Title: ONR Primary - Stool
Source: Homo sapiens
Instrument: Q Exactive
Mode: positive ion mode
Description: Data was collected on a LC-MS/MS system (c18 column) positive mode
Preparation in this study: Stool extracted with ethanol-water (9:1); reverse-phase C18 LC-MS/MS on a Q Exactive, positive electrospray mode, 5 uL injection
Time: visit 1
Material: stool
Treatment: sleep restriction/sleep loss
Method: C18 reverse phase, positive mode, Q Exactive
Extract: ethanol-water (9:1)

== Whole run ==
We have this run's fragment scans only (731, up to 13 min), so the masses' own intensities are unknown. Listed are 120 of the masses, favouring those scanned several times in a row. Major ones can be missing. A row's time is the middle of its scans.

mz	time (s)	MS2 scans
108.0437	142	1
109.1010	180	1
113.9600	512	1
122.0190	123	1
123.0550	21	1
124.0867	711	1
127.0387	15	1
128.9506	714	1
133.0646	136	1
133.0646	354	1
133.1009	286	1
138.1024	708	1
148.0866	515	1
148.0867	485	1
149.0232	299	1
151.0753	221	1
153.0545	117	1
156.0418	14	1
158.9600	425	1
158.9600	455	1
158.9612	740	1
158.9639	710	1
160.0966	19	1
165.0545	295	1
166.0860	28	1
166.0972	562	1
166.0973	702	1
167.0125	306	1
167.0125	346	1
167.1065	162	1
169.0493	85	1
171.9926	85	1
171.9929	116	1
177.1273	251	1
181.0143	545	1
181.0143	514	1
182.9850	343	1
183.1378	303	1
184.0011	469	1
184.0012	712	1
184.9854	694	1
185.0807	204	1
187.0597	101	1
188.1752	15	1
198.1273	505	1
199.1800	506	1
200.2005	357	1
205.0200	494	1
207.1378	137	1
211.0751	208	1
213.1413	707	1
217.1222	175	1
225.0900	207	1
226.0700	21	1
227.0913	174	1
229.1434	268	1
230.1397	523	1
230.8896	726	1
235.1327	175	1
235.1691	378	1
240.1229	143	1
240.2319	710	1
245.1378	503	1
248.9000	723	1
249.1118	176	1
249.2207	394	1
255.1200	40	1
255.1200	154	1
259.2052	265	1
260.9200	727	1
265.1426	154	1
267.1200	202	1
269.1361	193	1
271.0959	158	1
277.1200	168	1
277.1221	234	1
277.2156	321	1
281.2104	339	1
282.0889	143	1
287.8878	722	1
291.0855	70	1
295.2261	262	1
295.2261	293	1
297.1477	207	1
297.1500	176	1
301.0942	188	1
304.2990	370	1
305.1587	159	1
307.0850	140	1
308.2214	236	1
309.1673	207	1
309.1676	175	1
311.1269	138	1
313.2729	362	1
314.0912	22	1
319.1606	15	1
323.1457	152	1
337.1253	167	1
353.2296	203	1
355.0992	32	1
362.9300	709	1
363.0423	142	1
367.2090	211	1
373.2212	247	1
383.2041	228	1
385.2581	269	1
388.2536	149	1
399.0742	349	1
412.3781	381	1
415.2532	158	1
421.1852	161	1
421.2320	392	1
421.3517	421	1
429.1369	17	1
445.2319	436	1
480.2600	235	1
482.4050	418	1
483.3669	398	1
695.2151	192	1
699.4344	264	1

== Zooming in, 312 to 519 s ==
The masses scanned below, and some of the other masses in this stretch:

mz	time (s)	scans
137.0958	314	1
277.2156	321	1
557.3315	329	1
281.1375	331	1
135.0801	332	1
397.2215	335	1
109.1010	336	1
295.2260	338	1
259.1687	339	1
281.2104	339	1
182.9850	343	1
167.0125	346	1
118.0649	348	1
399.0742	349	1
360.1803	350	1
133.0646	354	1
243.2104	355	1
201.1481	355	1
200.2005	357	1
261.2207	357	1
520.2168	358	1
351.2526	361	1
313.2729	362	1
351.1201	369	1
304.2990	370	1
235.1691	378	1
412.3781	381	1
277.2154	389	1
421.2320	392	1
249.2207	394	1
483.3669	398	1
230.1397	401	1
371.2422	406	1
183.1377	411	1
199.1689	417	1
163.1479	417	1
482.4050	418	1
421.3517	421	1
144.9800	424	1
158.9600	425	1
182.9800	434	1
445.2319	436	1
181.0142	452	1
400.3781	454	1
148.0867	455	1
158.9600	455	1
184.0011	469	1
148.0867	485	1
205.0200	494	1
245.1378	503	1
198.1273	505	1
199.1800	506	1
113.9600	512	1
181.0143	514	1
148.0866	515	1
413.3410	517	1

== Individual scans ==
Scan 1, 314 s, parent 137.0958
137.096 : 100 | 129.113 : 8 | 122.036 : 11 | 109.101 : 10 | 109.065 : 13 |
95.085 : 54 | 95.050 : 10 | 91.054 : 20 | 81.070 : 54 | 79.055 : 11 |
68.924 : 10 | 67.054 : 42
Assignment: Composition C9H13O+; not identified further. Confidence 1.00.
Ranked candidates for C9H12O [M+H]+:
4-Ethyl-2-methylphenol, CCc1ccc(O)c(C)c1 5%
2-Ethyl-6-methylphenol, CCc1cccc(C)c1O 4%
Cc1ccc(C(C)O)cc1 4%
2-Ethyl-4-methylphenol, CCc1cc(C)ccc1O 3%
something else 84%
Fragment ions:
67.054 C5H7+ loss of C4H6O
79.055 C6H7+ loss of C3H6O
81.070 C6H9+ loss of C3H4O
91.054 C7H7+ loss of C2H6O
95.050 C6H7O+ loss of C3H6
95.085 C7H11+ loss of C2H2O
109.065 C7H9O+ loss of C2H4
109.101 C8H13+ loss of CO
137.096 precursor

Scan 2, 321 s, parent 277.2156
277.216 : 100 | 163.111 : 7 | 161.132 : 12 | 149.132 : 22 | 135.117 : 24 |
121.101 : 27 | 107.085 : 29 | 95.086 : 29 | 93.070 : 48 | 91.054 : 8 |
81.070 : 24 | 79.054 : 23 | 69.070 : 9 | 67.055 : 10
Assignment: Composition C18H29O2+; not identified further. Confidence 1.00.
Fragment ions:
67.055 C5H7+
69.070 C5H9+
79.054 C6H7+
81.070 C6H9+
91.054 C7H7+
93.070 C7H9+
95.086 C7H11+
107.085 C8H11+
121.101 C9H13+
135.117 C10H15+
149.132 C11H17+
161.132 C12H17+
163.111 C11H15O+
277.216 precursor

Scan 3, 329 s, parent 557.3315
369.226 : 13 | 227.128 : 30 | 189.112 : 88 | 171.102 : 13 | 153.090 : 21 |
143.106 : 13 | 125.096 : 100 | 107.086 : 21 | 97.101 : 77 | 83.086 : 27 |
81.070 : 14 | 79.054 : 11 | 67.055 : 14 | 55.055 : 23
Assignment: Composition C29H49O10+; not identified further. Confidence 0.91.
Fragment ions:
55.055 C4H7+
67.055 C5H7+
79.054 C6H7+
81.070 C6H9+
83.086 C6H11+
97.101 C7H13+
107.086 C8H11+
125.096 C8H13O+
143.106 C8H15O2+
153.090 C9H13O2+
171.102 C9H15O3+
189.112 C9H17O4+
227.128 C12H19O4+
369.226 C20H33O6+

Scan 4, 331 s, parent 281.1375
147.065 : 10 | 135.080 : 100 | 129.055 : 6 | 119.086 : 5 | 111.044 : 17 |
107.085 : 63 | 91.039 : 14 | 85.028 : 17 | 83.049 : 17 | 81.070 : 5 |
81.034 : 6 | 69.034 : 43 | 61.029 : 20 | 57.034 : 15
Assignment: Composition C15H21O5+; not identified further. Confidence 1.00.
Ranked candidates for C15H22O6 [M+H-H2O]+:
Cc1ccc(C2OC(CO)C(O)C(C(O)CO)O2)cc1C 27%
Cc1ccc(C2OCC(O)C(C(O)C(O)CO)O2)cc1C 9%
Cc1ccc(C2OCC(O)C(C(O)C(O)CO)O2)c(C)c1 7%
something else 57%
Fragment ions:
57.034 C3H5O+
61.029 C2H5O2+
69.034 C4H5O+
81.034 C5H5O+
81.070 C6H9+
83.049 C5H7O+
85.028 C4H5O2+
91.039 C3H7O3+
107.085 C8H11+
111.044 C6H7O2+
119.086 C9H11+
129.055 C6H9O3+
135.080 C9H11O+
147.065 C6H11O4+

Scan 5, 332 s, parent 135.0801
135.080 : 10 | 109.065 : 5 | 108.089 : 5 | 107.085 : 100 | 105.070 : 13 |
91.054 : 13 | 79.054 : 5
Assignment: Composition C9H11O+; not identified further. Confidence 1.00. Class: Benzene and substituted derivatives.
Fragment ions:
79.054 C6H7+ loss of C3H4O
91.054 C7H7+ loss of C2H4O
105.070 C8H9+ loss of CH2O
107.085 C8H11+ loss of CO
109.065 C7H9O+ loss of C2H2
135.080 precursor

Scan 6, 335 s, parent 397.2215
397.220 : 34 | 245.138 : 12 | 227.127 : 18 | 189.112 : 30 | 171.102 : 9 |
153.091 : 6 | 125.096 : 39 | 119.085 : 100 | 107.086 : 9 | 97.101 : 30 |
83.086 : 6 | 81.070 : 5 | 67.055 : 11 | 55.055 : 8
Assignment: Tentative composition C21H33O7+. This ion alone may not settle the call. Confidence 0.78.
Fragment ions:
55.055 C4H7+
67.055 C5H7+
81.070 C6H9+
83.086 C6H11+
97.101 C7H13+
107.086 C8H11+
119.085 C9H11+
125.096 C8H13O+
153.091 C9H13O2+
171.102 C9H15O3+
189.112 C9H17O4+
227.127 C12H19O4+
245.138 C12H21O5+
397.220 precursor

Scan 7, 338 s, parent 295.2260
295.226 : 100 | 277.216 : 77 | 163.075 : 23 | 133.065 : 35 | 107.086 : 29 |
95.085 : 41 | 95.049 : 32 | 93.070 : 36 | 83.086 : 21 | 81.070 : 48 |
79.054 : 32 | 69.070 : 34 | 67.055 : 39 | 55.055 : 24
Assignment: Composition C18H31O3+; not identified further. Confidence 1.00.
Fragment ions:
55.055 C4H7+
67.055 C5H7+
69.070 C5H9+
79.054 C6H7+
81.070 C6H9+
83.086 C6H11+
93.070 C7H9+
95.049 C6H7O+
95.085 C7H11+
107.086 C8H11+
133.065 C9H9O+
277.216 C18H29O2+ loss of H2O
295.226 precursor

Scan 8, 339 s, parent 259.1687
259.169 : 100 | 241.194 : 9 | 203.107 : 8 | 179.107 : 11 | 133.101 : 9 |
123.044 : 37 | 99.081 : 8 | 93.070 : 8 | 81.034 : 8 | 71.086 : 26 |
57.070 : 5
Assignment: Composition C17H23O2+; not identified further. Confidence 0.98.
Fragment ions:
57.070 C4H9+
71.086 C5H11+
81.034 C5H5O+
93.070 C7H9+
99.081 C6H11O+
123.044 C7H7O2+
133.101 C10H13+
179.107 C11H15O2+ loss of C6H8
203.107 C13H15O2+ loss of C4H8
259.169 precursor

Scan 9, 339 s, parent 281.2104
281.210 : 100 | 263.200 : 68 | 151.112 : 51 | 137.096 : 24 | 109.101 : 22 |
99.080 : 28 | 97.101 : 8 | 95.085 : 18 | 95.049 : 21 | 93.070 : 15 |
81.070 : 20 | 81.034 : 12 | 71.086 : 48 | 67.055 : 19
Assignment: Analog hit: FA 18:3;O | [M+H]+ | delta -14.0157 | -CH2. That gives C17H28O3 ([M+H]+). Likely change: one CH2 fewer (demethylated form or lower homolog). The link is tentative.
Fragment ions:
67.055 C5H7+
71.086 C5H11+
81.034 C5H5O+
81.070 C6H9+
93.070 C7H9+
95.049 C6H7O+
95.085 C7H11+
97.101 C7H13+
99.080 C6H11O+
109.101 C8H13+
137.096 C9H13O+
151.112 C10H15O+
263.200 C17H27O2+ loss of H2O
281.210 precursor

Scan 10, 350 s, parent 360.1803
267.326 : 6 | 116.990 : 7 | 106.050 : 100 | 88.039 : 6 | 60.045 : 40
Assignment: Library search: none. Candidate ion formulas, none certain: C20H26NO5+, score 0.79. Under C20H26NO5+: assigned product ions: 106.050 C3H8NO3+, 88.039 C3H6NO2+, 60.045 C2H6NO+.

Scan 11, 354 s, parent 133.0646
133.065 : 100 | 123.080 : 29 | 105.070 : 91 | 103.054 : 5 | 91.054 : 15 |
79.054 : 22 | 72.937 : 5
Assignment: Composition C9H9O+; not identified further. Confidence 1.00.
Fragment ions:
79.054 C6H7+ loss of C3H2O
91.054 C7H7+ loss of C2H2O
103.054 C8H7+ loss of CH2O
105.070 C8H9+ loss of CO
133.065 precursor

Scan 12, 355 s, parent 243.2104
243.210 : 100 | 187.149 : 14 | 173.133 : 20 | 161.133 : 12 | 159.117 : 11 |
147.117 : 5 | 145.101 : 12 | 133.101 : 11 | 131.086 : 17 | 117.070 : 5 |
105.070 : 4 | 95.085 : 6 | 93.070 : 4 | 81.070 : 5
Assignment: Composition C18H27+; not identified further. Confidence 1.00.
Fragment ions:
81.070 C6H9+
93.070 C7H9+
95.085 C7H11+
105.070 C8H9+
117.070 C9H9+
131.086 C10H11+
133.101 C10H13+
145.101 C11H13+ loss of C7H14
147.117 C11H15+ loss of C7H12
159.117 C12H15+ loss of C6H12
161.133 C12H17+ loss of C6H10
173.133 C13H17+ loss of C5H10
187.149 C14H19+ loss of C4H8
243.210 precursor

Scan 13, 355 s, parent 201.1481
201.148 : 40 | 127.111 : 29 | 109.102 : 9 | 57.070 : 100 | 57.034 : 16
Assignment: Composition C11H21O3+; not identified further. Confidence 1.00.
Fragment ions:
57.034 C3H5O+
57.070 C4H9+
109.102 C8H13+ loss of C3H8O3
127.111 C8H15O+ loss of C3H6O2
201.148 precursor

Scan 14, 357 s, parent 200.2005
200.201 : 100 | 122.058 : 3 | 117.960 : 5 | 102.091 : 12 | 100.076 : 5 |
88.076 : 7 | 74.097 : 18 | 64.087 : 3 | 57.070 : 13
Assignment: Ion C12H26NO+, likely [M+H]+ of C12H25NO; structure open. Confidence 0.96.
Ranked candidates for C12H25NO [M+H]+:
N,N-diethyloctanamide, CCCCCCCC(=O)N(CC)CC 9%
Dodecanamide, CCCCCCCCCCCC(N)=O 7%
something else 84%
Fragment ions:
57.070 C4H9+
74.097 C4H12N+
88.076 C4H10NO+
100.076 C5H10NO+
102.091 C5H12NO+ loss of C7H14
200.201 precursor

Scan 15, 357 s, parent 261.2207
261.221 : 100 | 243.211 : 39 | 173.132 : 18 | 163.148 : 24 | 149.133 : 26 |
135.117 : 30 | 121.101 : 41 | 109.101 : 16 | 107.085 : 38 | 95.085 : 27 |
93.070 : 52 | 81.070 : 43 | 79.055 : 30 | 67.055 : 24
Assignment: Composition C18H29O+; not identified further. Confidence 1.00.
Fragment ions:
67.055 C5H7+
79.055 C6H7+
81.070 C6H9+
93.070 C7H9+
95.085 C7H11+
107.085 C8H11+
109.101 C8H13+
121.101 C9H13+
135.117 C10H15+
149.133 C11H17+
163.148 C12H19+ loss of C6H10O
173.132 C13H17+ loss of C5H12O
243.211 C18H27+ loss of H2O
261.221 precursor

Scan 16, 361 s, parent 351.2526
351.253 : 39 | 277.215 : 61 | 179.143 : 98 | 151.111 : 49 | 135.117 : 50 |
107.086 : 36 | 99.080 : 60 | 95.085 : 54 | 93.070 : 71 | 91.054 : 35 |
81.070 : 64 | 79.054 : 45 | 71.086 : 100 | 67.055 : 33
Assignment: Composition C21H35O4+; not identified further. Confidence 1.00.
Fragment ions:
67.055 C5H7+
71.086 C5H11+
79.054 C6H7+
81.070 C6H9+
91.054 C7H7+
93.070 C7H9+
95.085 C7H11+
99.080 C6H11O+
107.086 C8H11+
135.117 C10H15+
151.111 C10H15O+
179.143 C12H19O+
351.253 precursor

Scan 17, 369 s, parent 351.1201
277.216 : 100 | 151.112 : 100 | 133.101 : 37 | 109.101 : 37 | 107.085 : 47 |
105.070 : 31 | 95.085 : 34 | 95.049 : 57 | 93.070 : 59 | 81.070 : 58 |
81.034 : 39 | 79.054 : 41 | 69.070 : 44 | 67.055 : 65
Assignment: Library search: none. No confident formula. Low-mass fragments fit 151.112 C10H15O+, 133.101 C10H13+, 109.101 C8H13+, 107.085 C8H11+, 105.070 C8H9+, 95.085 C7H11+, 95.049 C6H7O+, 93.070 C7H9+, 81.070 C6H9+, 81.034 C5H5O+, 79.054 C6H7+, 69.070 C5H9+, 67.055 C5H7+.

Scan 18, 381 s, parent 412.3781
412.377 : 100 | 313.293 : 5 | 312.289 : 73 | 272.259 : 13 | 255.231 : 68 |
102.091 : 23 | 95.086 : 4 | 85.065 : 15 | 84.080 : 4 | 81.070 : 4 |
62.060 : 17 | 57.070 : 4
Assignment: Ion C25H50NO3+, likely [M+H]+ of C25H49NO3; structure open. Confidence 0.89.
Ranked candidates for C25H49NO3 [M+H]+:
CCCCCCCCCCCCCC(=O)OCCN1C(C)(C)CC(O)CC1(C)C (in silico) 18%
something else 82%
Fragment ions:
57.070 C4H9+
62.060 C2H8NO+
81.070 C6H9+
84.080 C5H10N+
85.065 C5H9O+
95.086 C7H11+
102.091 C5H12NO+
255.231 C16H31O2+
272.259 C16H34NO2+
312.289 C19H38NO2+
412.377 precursor

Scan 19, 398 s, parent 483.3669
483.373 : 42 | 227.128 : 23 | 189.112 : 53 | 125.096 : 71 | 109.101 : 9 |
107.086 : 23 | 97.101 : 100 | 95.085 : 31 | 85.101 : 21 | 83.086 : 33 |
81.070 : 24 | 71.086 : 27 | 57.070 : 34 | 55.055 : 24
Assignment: Level 4: C28H50O6 | [M+H]+.
Fragment ions:
55.055 C4H7+
57.070 C4H9+
71.086 C5H11+
81.070 C6H9+
83.086 C6H11+
85.101 C6H13+
95.085 C7H11+
97.101 C7H13+
107.086 C8H11+
109.101 C8H13+
125.096 C8H13O+
189.112 C9H17O4+
227.128 C12H19O4+
483.373 precursor

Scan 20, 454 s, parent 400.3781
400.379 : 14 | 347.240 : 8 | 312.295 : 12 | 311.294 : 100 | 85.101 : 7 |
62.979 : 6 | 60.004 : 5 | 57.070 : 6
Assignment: Composition C24H50NO3+; not identified further. Confidence 0.98.
Ranked candidates for C24H50NO3 [M]+:
2-hydroxyethyl-dimethyl-(2-octadecanoyloxyethyl)azanium, CCCCCCCCCCCCCCCCCC(=O)OCC[N+](C)(C)CCO 42%
something else 58%
Fragment ions:
57.070 C4H9+
85.101 C6H13+
311.294 C20H39O2+ loss of C4H11NO
400.379 precursor

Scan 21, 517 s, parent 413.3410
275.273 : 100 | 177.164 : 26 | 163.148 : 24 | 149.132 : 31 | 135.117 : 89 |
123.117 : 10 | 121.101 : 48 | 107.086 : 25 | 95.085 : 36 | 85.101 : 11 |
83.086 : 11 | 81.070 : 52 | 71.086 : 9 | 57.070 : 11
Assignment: Composition C28H45O2+; not identified further. Confidence 0.96.
Fragment ions:
57.070 C4H9+
71.086 C5H11+
81.070 C6H9+
83.086 C6H11+
85.101 C6H13+
95.085 C7H11+
107.086 C8H11+
121.101 C9H13+
123.117 C9H15+
135.117 C10H15+
149.132 C11H17+
163.148 C12H19+
177.164 C13H21+
275.273 C20H35+

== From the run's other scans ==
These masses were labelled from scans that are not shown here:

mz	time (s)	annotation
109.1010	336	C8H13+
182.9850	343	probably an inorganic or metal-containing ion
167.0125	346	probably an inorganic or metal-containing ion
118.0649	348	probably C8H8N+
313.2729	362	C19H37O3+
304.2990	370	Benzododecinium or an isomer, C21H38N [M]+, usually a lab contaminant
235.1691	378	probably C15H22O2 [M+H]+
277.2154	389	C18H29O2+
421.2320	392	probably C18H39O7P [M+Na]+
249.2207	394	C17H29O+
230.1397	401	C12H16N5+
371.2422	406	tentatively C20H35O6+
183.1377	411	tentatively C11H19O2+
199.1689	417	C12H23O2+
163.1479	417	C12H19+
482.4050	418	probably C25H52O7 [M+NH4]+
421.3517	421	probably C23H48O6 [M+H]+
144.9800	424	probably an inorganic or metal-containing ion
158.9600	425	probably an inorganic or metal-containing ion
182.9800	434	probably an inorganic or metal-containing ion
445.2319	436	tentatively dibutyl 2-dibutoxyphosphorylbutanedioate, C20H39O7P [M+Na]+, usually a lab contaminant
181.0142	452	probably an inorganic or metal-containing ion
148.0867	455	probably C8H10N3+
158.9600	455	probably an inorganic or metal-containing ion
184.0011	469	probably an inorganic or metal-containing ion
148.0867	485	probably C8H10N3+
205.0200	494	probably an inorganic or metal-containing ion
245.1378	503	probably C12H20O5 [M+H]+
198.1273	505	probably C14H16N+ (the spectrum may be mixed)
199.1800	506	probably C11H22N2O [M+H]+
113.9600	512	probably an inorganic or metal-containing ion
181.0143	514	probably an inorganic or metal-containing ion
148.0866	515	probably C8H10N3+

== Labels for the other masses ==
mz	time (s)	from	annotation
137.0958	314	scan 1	C9H13O+
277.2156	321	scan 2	C18H29O2+
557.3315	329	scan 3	C29H49O10+
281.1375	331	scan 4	C15H21O5+
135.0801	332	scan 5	C9H11O+
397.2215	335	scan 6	tentatively C21H33O7+
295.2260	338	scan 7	C18H31O3+
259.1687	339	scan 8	C17H23O2+
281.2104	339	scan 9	probably C17H28O3 [M+H]+
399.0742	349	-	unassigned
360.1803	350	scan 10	unassigned
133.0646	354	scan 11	C9H9O+
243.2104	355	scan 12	C18H27+
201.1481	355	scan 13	C11H21O3+
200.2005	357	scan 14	probably C12H25NO [M+H]+
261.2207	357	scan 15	C18H29O+
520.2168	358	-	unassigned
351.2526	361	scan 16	C21H35O4+
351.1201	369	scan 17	unassigned
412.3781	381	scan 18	probably C25H49NO3 [M+H]+
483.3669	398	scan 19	probably C28H50O6 [M+H]+
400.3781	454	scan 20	C24H50NO3+
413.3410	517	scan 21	C28H45O2+